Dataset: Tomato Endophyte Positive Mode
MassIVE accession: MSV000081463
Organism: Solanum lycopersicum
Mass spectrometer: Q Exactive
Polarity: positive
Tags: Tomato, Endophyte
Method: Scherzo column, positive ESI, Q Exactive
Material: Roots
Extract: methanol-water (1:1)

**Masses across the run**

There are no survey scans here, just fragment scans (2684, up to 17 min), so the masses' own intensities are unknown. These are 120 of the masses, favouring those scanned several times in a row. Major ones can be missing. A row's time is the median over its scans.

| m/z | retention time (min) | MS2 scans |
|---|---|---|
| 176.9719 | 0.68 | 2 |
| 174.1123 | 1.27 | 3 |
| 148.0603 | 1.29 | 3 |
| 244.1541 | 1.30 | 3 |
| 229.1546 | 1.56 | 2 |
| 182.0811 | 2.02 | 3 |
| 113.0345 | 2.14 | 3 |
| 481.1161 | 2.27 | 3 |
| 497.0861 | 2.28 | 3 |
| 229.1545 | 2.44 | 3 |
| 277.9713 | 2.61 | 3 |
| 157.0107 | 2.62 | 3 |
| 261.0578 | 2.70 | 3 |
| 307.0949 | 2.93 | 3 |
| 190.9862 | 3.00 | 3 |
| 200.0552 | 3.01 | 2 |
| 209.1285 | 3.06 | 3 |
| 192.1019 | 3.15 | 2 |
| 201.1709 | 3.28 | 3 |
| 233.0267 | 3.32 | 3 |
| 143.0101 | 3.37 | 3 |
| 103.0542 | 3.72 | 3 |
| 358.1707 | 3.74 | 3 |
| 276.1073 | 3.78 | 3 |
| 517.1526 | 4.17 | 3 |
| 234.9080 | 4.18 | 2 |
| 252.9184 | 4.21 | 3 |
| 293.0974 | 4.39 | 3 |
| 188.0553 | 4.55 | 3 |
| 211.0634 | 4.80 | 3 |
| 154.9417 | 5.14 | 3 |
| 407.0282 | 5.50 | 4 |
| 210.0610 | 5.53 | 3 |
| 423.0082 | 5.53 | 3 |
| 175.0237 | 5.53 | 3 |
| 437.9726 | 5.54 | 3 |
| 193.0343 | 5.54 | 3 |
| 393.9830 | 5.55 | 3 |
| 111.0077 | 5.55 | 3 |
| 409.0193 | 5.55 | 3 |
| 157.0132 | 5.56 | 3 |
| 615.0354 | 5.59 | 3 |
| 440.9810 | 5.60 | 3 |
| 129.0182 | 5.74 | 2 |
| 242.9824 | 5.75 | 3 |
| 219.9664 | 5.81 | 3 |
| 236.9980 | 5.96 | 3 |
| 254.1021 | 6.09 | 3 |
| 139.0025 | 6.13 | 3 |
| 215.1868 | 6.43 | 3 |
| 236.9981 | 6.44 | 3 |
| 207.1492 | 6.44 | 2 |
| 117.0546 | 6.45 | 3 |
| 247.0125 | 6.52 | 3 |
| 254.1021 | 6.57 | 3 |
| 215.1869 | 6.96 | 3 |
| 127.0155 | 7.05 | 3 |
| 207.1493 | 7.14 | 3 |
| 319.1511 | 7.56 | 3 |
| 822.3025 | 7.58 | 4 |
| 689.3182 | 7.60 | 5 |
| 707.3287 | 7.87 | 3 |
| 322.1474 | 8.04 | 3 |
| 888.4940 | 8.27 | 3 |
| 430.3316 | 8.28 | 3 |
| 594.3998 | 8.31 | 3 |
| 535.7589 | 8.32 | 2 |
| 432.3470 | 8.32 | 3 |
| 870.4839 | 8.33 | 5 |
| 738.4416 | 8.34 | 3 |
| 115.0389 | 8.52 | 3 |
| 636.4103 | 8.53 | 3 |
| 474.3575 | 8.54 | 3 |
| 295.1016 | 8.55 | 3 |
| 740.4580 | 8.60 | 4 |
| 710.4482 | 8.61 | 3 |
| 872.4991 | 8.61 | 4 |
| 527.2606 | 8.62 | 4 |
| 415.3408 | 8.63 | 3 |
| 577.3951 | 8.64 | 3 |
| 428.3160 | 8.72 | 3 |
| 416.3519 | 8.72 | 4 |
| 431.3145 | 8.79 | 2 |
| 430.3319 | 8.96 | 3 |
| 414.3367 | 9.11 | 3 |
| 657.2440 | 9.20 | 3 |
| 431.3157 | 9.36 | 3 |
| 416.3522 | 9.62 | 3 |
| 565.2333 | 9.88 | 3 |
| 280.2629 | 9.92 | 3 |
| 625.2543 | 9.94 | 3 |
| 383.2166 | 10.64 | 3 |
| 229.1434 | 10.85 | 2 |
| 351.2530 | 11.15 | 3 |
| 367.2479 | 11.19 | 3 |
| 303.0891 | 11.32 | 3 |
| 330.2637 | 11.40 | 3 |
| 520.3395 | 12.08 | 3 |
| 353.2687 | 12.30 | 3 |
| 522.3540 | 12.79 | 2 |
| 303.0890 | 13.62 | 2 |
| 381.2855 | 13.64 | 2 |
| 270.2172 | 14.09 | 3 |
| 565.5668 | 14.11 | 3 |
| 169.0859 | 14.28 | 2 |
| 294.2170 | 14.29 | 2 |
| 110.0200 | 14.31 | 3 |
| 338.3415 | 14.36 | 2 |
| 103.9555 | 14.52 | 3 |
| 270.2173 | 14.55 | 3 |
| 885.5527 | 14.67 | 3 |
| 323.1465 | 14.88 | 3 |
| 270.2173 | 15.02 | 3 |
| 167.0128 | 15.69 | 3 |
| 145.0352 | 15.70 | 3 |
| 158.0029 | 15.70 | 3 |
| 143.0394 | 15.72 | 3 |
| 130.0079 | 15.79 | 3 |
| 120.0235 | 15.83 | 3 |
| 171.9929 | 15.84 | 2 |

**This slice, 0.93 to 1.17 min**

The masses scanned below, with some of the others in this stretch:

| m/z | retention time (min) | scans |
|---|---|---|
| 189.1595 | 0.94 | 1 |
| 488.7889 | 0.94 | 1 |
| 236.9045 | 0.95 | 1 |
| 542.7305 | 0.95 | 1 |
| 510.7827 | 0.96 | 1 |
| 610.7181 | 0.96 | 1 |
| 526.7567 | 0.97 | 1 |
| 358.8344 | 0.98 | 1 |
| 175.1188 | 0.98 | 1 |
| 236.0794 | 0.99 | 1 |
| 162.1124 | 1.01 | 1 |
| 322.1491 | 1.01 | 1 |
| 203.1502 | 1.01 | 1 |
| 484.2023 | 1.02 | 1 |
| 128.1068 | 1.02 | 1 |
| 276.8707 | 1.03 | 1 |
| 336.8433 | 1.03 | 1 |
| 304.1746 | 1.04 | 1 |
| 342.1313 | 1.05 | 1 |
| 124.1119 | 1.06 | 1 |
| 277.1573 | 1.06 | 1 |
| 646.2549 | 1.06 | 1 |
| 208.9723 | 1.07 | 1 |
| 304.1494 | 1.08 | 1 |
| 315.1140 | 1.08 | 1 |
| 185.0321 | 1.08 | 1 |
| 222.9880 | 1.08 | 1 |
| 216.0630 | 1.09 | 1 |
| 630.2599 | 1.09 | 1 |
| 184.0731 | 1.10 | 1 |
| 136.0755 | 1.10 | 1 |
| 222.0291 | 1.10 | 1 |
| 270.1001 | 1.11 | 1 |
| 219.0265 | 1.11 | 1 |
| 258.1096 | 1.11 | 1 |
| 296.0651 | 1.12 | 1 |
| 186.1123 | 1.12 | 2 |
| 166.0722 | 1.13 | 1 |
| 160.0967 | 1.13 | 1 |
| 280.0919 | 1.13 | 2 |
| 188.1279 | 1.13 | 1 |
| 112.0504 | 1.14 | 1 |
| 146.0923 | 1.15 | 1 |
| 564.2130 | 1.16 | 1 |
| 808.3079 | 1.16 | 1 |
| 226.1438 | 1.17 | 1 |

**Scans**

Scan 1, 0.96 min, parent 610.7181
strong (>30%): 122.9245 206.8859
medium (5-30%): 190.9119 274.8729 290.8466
Likely inorganic or metal-containing ion. Estimated probability 0.80.

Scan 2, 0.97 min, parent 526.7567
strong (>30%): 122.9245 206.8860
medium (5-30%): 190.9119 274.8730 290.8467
Likely inorganic or metal-containing ion. Estimated probability 0.80.

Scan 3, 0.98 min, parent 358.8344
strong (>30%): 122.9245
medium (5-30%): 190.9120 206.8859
Likely inorganic or metal-containing ion. Estimated probability 0.80.

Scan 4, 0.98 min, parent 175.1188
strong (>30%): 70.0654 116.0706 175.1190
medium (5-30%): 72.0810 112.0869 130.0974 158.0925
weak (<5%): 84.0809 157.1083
[M+H]+ of C6H14N4O2, probably Arginine, NC(N)=NCCCC(N)C(=O)O. Estimated probability 0.84.
Peak assignments: m/z 175.1190 C6H15N4O2+ precursor; m/z 158.0925 C6H12N3O2+ loss of NH3; m/z 130.0974 C5H12N3O+ loss of CH3NO; m/z 116.0706 C5H10NO2+ loss of CH5N3; m/z 112.0869 C5H10N3+ loss of CH5NO2; m/z 72.0810 C4H10N+ loss of C2H5N3O2; m/z 70.0654 C4H8N+ loss of C2H7N3O2
Chance of each structure for C6H14N4O2 [M+H]+: Arginine, NC(N)=NCCCC(N)C(=O)O 0.84; not listed 0.16

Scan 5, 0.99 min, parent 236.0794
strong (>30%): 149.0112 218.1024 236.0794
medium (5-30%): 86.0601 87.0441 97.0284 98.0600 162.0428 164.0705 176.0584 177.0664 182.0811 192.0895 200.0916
Losses from the precursor: C2H4O2 to 176.0584. Fragments with one fitting formula: 98.0600 C5H8NO+, 97.0284 C5H5O2+, 87.0441 C4H7O2+, 86.0601 C4H8NO+. No confident formula. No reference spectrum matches.

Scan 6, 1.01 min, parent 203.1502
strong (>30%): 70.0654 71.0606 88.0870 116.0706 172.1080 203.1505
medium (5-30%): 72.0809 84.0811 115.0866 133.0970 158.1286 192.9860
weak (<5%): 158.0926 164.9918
Tentatively Symmetric dimethylarginine, CN=C(NC)NCCCC(N)C(=O)O (C8H18N4O2, [M+H]+). Estimated probability 0.52.
Peak assignments: m/z 203.1505 C8H19N4O2+ precursor; m/z 172.1080 C7H14N3O2+ loss of CH5N; m/z 158.1286 C7H16N3O+ loss of CH3NO; m/z 158.0926 C6H12N3O2+ loss of C2H7N; m/z 133.0970 C5H13N2O2+ loss of C3H6N2; m/z 116.0706 C5H10NO2+ loss of C3H9N3; m/z 115.0866 C5H11N2O+ loss of C3H8N2O; m/z 88.0870 C3H10N3+ loss of C5H9NO2; m/z 84.0811 C5H10N+ loss of C3H9N3O2; m/z 72.0809 C4H10N+ loss of C4H9N3O2; m/z 71.0606 C3H7N2+ loss of C5H12N2O2; m/z 70.0654 C4H8N+ loss of C4H11N3O2
Chance of each structure for C8H18N4O2 [M+H]+: Symmetric dimethylarginine, CN=C(NC)NCCCC(N)C(=O)O 0.52; N,N-dimethylarginine, [H]N=C(NCCCC(N)C(=O)O)N(C)C 0.12; not listed 0.36

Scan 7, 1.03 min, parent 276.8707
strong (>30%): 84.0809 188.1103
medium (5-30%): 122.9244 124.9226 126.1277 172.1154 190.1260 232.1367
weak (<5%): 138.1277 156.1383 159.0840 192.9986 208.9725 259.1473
Likely inorganic or metal-containing ion. A better scan would help confirm this. Estimated probability 0.78.

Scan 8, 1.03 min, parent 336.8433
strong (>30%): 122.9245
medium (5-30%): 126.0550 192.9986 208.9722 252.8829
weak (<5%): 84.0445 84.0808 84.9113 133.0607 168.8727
Likely inorganic or metal-containing ion. Estimated probability 0.80.

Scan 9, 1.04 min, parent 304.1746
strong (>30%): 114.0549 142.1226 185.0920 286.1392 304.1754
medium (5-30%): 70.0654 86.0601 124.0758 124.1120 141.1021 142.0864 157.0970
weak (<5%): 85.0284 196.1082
Losses from the precursor: C6H10O5 to 142.1226, C6H12O6 to 124.1120. Fragments with one fitting formula: 157.0970 C7H13N2O2+, 142.1226 C8H16NO+, 142.0864 C7H12NO2+, 141.1021 C7H13N2O+, 124.1120 C8H14N+, 124.0758 C7H10NO+, 114.0549 C5H8NO2+, 86.0601 C4H8NO+, 70.0654 C4H8N+. No confident formula. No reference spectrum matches.

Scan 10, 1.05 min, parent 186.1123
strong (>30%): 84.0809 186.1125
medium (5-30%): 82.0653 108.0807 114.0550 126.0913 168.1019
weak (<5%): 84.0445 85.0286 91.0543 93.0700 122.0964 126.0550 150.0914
Composition C9H16NO3+; not identified further. Estimated probability 1.00.
Peak assignments: m/z 186.1125 C9H16NO3+ precursor; m/z 168.1019 C9H14NO2+ loss of H2O; m/z 126.0913 C7H12NO+ loss of C2H4O2; m/z 122.0964 C8H12N+ loss of CH2O2 + H2O; m/z 114.0550 C5H8NO2+ loss of C4H8O; m/z 108.0807 C7H10N+ loss of C2H6O3; m/z 84.0809 C5H10N+ loss of C4H6O3; m/z 82.0653 C5H8N+ loss of C4H8O3

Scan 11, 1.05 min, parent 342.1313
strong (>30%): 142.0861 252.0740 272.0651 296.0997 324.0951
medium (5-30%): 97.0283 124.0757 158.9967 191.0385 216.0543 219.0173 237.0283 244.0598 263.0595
Fragments with one fitting formula: 142.0861 C7H12NO2+, 124.0757 C7H10NO+, 97.0283 C5H5O2+. No confident formula. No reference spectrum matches.

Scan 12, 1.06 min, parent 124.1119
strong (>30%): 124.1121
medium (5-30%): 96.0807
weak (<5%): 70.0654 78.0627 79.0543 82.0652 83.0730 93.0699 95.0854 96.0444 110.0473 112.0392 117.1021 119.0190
Composition C8H14N+; not identified further. Estimated probability 0.98.
Peak assignments: m/z 124.1121 C8H14N+ precursor; m/z 96.0807 C6H10N+ loss of C2H4; m/z 95.0854 C7H11+ loss of CH3N; m/z 93.0699 C7H9+ loss of CH5N; m/z 82.0652 C5H8N+ loss of C3H6; m/z 79.0543 C6H7+ loss of C2H7N; m/z 70.0654 C4H8N+ loss of C4H6

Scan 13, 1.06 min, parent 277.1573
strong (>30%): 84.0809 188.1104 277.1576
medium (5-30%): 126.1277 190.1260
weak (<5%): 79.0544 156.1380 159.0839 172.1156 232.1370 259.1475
Ion formula probably C12H25N2O3S+. Estimated probability 0.60.
Peak assignments: m/z 277.1576 C12H25N2O3S+ precursor; m/z 232.1370 C11H22NO2S+ loss of CH3NO; m/z 190.1260 C9H20NOS+ loss of C3H5NO2; m/z 188.1104 C9H18NOS+ loss of C3H7NO2; m/z 172.1156 C9H18NS+ loss of C3H7NO3; m/z 159.0839 C8H15OS+ loss of C4H10N2O2; m/z 126.1277 C8H16N+ loss of C4H9NO3S; m/z 84.0809 C5H10N+ loss of C7H15NO3S

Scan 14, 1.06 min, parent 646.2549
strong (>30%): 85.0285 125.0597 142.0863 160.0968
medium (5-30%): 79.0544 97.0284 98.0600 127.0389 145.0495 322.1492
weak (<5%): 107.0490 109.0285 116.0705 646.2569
Composition C25H44NO18+; not identified further. Estimated probability 0.94.
Peak assignments: m/z 646.2569 C25H44NO18+ precursor; m/z 322.1492 C13H24NO8+; m/z 160.0968 C7H14NO3+; m/z 145.0495 C6H9O4+; m/z 142.0863 C7H12NO2+; m/z 127.0389 C6H7O3+; m/z 125.0597 C7H9O2+; m/z 98.0600 C5H8NO+; m/z 97.0284 C5H5O2+; m/z 85.0285 C4H5O2+; m/z 79.0544 C6H7+

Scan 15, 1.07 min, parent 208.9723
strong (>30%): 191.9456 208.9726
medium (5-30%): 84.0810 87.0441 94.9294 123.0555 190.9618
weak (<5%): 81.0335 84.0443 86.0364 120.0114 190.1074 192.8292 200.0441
Likely inorganic or metal-containing ion. A better scan would help confirm this. Estimated probability 0.78.

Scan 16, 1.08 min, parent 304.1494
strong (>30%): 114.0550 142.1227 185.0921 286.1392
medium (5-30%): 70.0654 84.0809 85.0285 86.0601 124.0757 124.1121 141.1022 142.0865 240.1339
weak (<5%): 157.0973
[M+H]+ of C12H21N3O6, probably Nicotianamine, NC(CCNC(CCN1CCC1C(=O)O)C(=O)O)C(=O)O. Estimated probability 0.72.
Peak assignments: m/z 286.1392 C12H20N3O5+ loss of H2O; m/z 240.1339 C11H18N3O3+ loss of CH2O2 + H2O; m/z 185.0921 C8H13N2O3+ loss of C4H9NO3; m/z 157.0973 C7H13N2O2+ loss of C5H9NO4; m/z 142.1227 C8H16NO+ loss of C4H6N2O5; m/z 142.0865 C7H12NO2+ loss of C5H10N2O4; m/z 141.1022 C7H13N2O+ loss of C5H9NO5; m/z 124.1121 C8H14N+ loss of C4H8N2O6; m/z 124.0757 C7H10NO+ loss of C5H12N2O5; m/z 114.0550 C5H8NO2+ loss of C7H14N2O4; m/z 86.0601 C4H8NO+; m/z 85.0285 C4H5O2+; m/z 84.0809 C5H10N+; m/z 70.0654 C4H8N+
Chance of each structure for C12H21N3O6 [M+H]+: Nicotianamine, NC(CCNC(CCN1CCC1C(=O)O)C(=O)O)C(=O)O 0.72; not listed 0.28

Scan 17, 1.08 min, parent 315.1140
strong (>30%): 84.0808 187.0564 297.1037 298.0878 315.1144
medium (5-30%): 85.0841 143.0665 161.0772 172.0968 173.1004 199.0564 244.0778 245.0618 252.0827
Losses from the precursor: NH3 to 298.0878, H2O to 297.1037. Fragments with one fitting formula: 172.0968 C8H14NO3+, 84.0808 C5H10N+. Often a marker: 84.0808 (lysine or pipecolate immonium); isomers are possible. No confident formula. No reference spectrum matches.

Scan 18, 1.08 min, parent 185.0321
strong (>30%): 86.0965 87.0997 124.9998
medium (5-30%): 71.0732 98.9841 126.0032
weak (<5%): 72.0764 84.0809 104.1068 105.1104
Ion formula probably C5H10KN2O3+. Another ion of the same compound would help confirm this.

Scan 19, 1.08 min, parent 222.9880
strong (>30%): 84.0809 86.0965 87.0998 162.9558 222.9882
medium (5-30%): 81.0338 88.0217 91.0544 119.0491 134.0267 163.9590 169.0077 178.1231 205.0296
No confident formula. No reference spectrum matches.

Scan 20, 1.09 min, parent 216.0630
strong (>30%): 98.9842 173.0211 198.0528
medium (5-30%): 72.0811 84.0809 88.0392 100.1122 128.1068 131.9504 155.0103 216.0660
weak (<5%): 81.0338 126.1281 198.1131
[M+H]+ of C5H14NO6P, probably glycerol-3-phosphoethanolamine, NCCOP(=O)(O)OCC(O)CO. Estimated probability 0.87.
Peak assignments: m/z 198.0528 C5H13NO5P+ loss of H2O; m/z 173.0211 C3H10O6P+ loss of C2H5N; m/z 155.0103 C3H8O5P+ loss of C2H7NO; m/z 98.9842 H4O4P+ loss of C5H11NO2; m/z 88.0392 C3H6NO2+; m/z 84.0809 C5H10N+; m/z 81.0338 C5H5O+; m/z 72.0811 C4H10N+ loss of CH5O6P
Chance of each structure for C5H14NO6P [M+H]+: glycerol-3-phosphoethanolamine, NCCOP(=O)(O)OCC(O)CO 0.87; not listed 0.13

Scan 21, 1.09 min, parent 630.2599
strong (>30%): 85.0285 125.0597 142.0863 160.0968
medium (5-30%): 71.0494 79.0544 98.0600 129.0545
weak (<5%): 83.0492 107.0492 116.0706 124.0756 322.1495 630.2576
Composition C25H44NO17+; not identified further. Estimated probability 0.98. Likely class: Organooxygen compounds.
Peak assignments: m/z 630.2576 C25H44NO17+ precursor; m/z 322.1495 C13H24NO8+; m/z 160.0968 C7H14NO3+; m/z 142.0863 C7H12NO2+; m/z 129.0545 C6H9O3+; m/z 125.0597 C7H9O2+; m/z 116.0706 C5H10NO2+; m/z 98.0600 C5H8NO+; m/z 85.0285 C4H5O2+; m/z 79.0544 C6H7+; m/z 71.0494 C4H7O+

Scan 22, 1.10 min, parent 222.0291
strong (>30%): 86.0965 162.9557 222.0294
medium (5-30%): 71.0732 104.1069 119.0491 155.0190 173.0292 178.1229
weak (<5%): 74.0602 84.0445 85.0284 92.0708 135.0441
[M+K]+ of C5H14NO4P, probably Phosphocholine, C[N+](C)(C)CCOP(=O)([O-])O. Estimated probability 0.89.
Peak assignments: m/z 222.0294 C5H14KNO4P+ precursor; m/z 162.9557 C2H5KO4P+ loss of C3H9N; m/z 104.1069 C5H14NO+ choline; m/z 86.0965 C5H12N+ loss of H2KO4P; m/z 84.0445 C4H6NO+
Chance of each structure for C5H14NO4P [M+K]+: Phosphocholine, C[N+](C)(C)CCOP(=O)([O-])O 0.89; not listed 0.11

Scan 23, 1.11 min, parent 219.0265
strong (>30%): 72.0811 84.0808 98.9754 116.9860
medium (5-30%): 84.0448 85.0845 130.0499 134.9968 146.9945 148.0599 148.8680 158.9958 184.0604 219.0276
Fragments with one fitting formula: 130.0499 C5H8NO3+, 84.0448 C4H6NO+. No confident formula. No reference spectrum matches.

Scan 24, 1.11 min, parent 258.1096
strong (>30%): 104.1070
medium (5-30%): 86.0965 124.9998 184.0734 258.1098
Candidate ion formulas, none certain: C8H21NO6P+, score 0.59; C10H21KNO4+, score 0.09. Under C8H21NO6P+: fragment formulas: 184.0734 C5H15NO4P+, 124.9998 C2H6O4P+, 104.1070 C5H14NO+, 86.0965 C5H12N+. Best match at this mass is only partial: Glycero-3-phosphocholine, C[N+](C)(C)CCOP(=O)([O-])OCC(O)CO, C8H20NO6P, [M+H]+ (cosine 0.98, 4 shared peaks).

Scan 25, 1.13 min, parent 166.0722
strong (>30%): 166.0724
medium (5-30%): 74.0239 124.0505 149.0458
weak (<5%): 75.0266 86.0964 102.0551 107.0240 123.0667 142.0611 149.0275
Likely formula C6H7N5O ([M+H]+, ion C6H8N5O+).

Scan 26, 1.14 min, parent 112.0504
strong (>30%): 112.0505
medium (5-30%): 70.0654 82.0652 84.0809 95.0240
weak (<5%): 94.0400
Likely formula C4H5N3O ([M+H]+, ion C4H6N3O+).

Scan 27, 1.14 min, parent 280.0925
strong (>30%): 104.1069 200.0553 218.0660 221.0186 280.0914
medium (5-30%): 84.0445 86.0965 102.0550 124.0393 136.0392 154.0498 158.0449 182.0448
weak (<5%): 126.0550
C8H20NO6P, seen as [M+Na]+; assigned to Glycero-3-phosphocholine, C[N+](C)(C)CCOP(=O)([O-])OCC(O)CO. A better scan would help confirm this. Estimated probability 0.91.
Peak assignments: m/z 280.0914 C8H20NNaO6P+ precursor; m/z 221.0186 C5H11NaO6P+ loss of C3H9N; m/z 154.0498 C7H8NO3+; m/z 136.0392 C7H6NO2+; m/z 126.0550 C6H8NO2+; m/z 124.0393 C6H6NO2+; m/z 104.1069 C5H14NO+ choline; m/z 102.0550 C4H8NO2+; m/z 86.0965 C5H12N+ loss of C3H8NaO6P; m/z 84.0445 C4H6NO+
Chance of each structure for C8H20NO6P [M+Na]+: Glycero-3-phosphocholine, C[N+](C)(C)CCOP(=O)([O-])OCC(O)CO 0.91; not listed 0.09

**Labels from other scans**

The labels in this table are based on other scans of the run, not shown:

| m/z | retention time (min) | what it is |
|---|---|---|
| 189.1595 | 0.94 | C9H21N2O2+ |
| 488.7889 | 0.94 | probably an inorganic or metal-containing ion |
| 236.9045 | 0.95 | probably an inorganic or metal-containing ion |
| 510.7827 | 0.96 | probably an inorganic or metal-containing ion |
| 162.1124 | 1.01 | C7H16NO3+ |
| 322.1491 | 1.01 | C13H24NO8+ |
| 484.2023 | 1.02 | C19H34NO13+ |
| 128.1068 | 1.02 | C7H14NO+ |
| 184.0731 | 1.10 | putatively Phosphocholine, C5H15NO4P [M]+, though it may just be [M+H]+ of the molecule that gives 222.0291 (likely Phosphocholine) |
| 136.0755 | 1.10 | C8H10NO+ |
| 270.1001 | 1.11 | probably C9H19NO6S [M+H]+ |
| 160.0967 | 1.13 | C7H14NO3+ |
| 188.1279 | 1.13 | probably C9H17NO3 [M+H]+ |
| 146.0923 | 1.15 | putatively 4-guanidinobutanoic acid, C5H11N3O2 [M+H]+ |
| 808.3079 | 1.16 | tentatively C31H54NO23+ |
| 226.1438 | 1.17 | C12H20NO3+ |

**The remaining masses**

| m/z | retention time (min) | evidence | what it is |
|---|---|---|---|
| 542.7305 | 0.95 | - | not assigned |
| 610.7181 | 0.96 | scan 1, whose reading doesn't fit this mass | not assigned |
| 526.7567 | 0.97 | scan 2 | probably an inorganic or metal-containing ion |
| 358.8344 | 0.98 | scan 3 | probably an inorganic or metal-containing ion |
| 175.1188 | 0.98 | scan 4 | likely Arginine, C6H14N4O2 [M+H]+ |
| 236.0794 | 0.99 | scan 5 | not assigned |
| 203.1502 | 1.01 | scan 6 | tentatively Symmetric dimethylarginine, C8H18N4O2 [M+H]+ |
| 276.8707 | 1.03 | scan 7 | probably an inorganic or metal-containing ion |
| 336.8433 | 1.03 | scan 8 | probably an inorganic or metal-containing ion |
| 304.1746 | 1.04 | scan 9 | not assigned |
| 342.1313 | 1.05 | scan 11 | not assigned |
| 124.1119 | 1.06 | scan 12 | C8H14N+ |
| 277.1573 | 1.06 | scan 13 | tentatively C12H25N2O3S+ |
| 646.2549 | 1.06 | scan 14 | C25H44NO18+ |
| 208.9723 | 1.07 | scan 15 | probably an inorganic or metal-containing ion |
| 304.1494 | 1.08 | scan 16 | likely Nicotianamine, C12H21N3O6 [M+H]+ |
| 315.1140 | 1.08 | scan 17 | not assigned |
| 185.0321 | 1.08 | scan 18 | tentatively C5H10KN2O3+ |
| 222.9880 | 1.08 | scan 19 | not assigned |
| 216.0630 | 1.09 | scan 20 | likely glycerol-3-phosphoethanolamine, C5H14NO6P [M+H]+ |
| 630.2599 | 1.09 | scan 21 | C25H44NO17+ |
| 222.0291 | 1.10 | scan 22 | likely Phosphocholine, C5H14NO4P [M+K]+ |
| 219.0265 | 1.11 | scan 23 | not assigned |
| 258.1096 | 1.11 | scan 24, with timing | probably [M+H]+ of the molecule that gives 280.0919 (likely Glycero-3-phosphocholine) |
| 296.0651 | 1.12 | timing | probably [M+K]+ of the molecule that gives 280.0919 (likely Glycero-3-phosphocholine) |
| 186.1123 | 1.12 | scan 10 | C9H16NO3+ |
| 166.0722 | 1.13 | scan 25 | probably C6H7N5O [M+H]+ |
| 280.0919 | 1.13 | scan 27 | likely Glycero-3-phosphocholine, C8H20NO6P [M+Na]+ |
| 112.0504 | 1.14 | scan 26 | probably C4H5N3O [M+H]+ |
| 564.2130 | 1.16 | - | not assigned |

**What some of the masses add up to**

- At 1.13 min, 3 masses probably come from one molecule, likely Glycero-3-phosphocholine (C8H20NO6P): 280.0919 [M+Na]+, 258.1096 [M+H]+ and 296.0651 [M+K]+.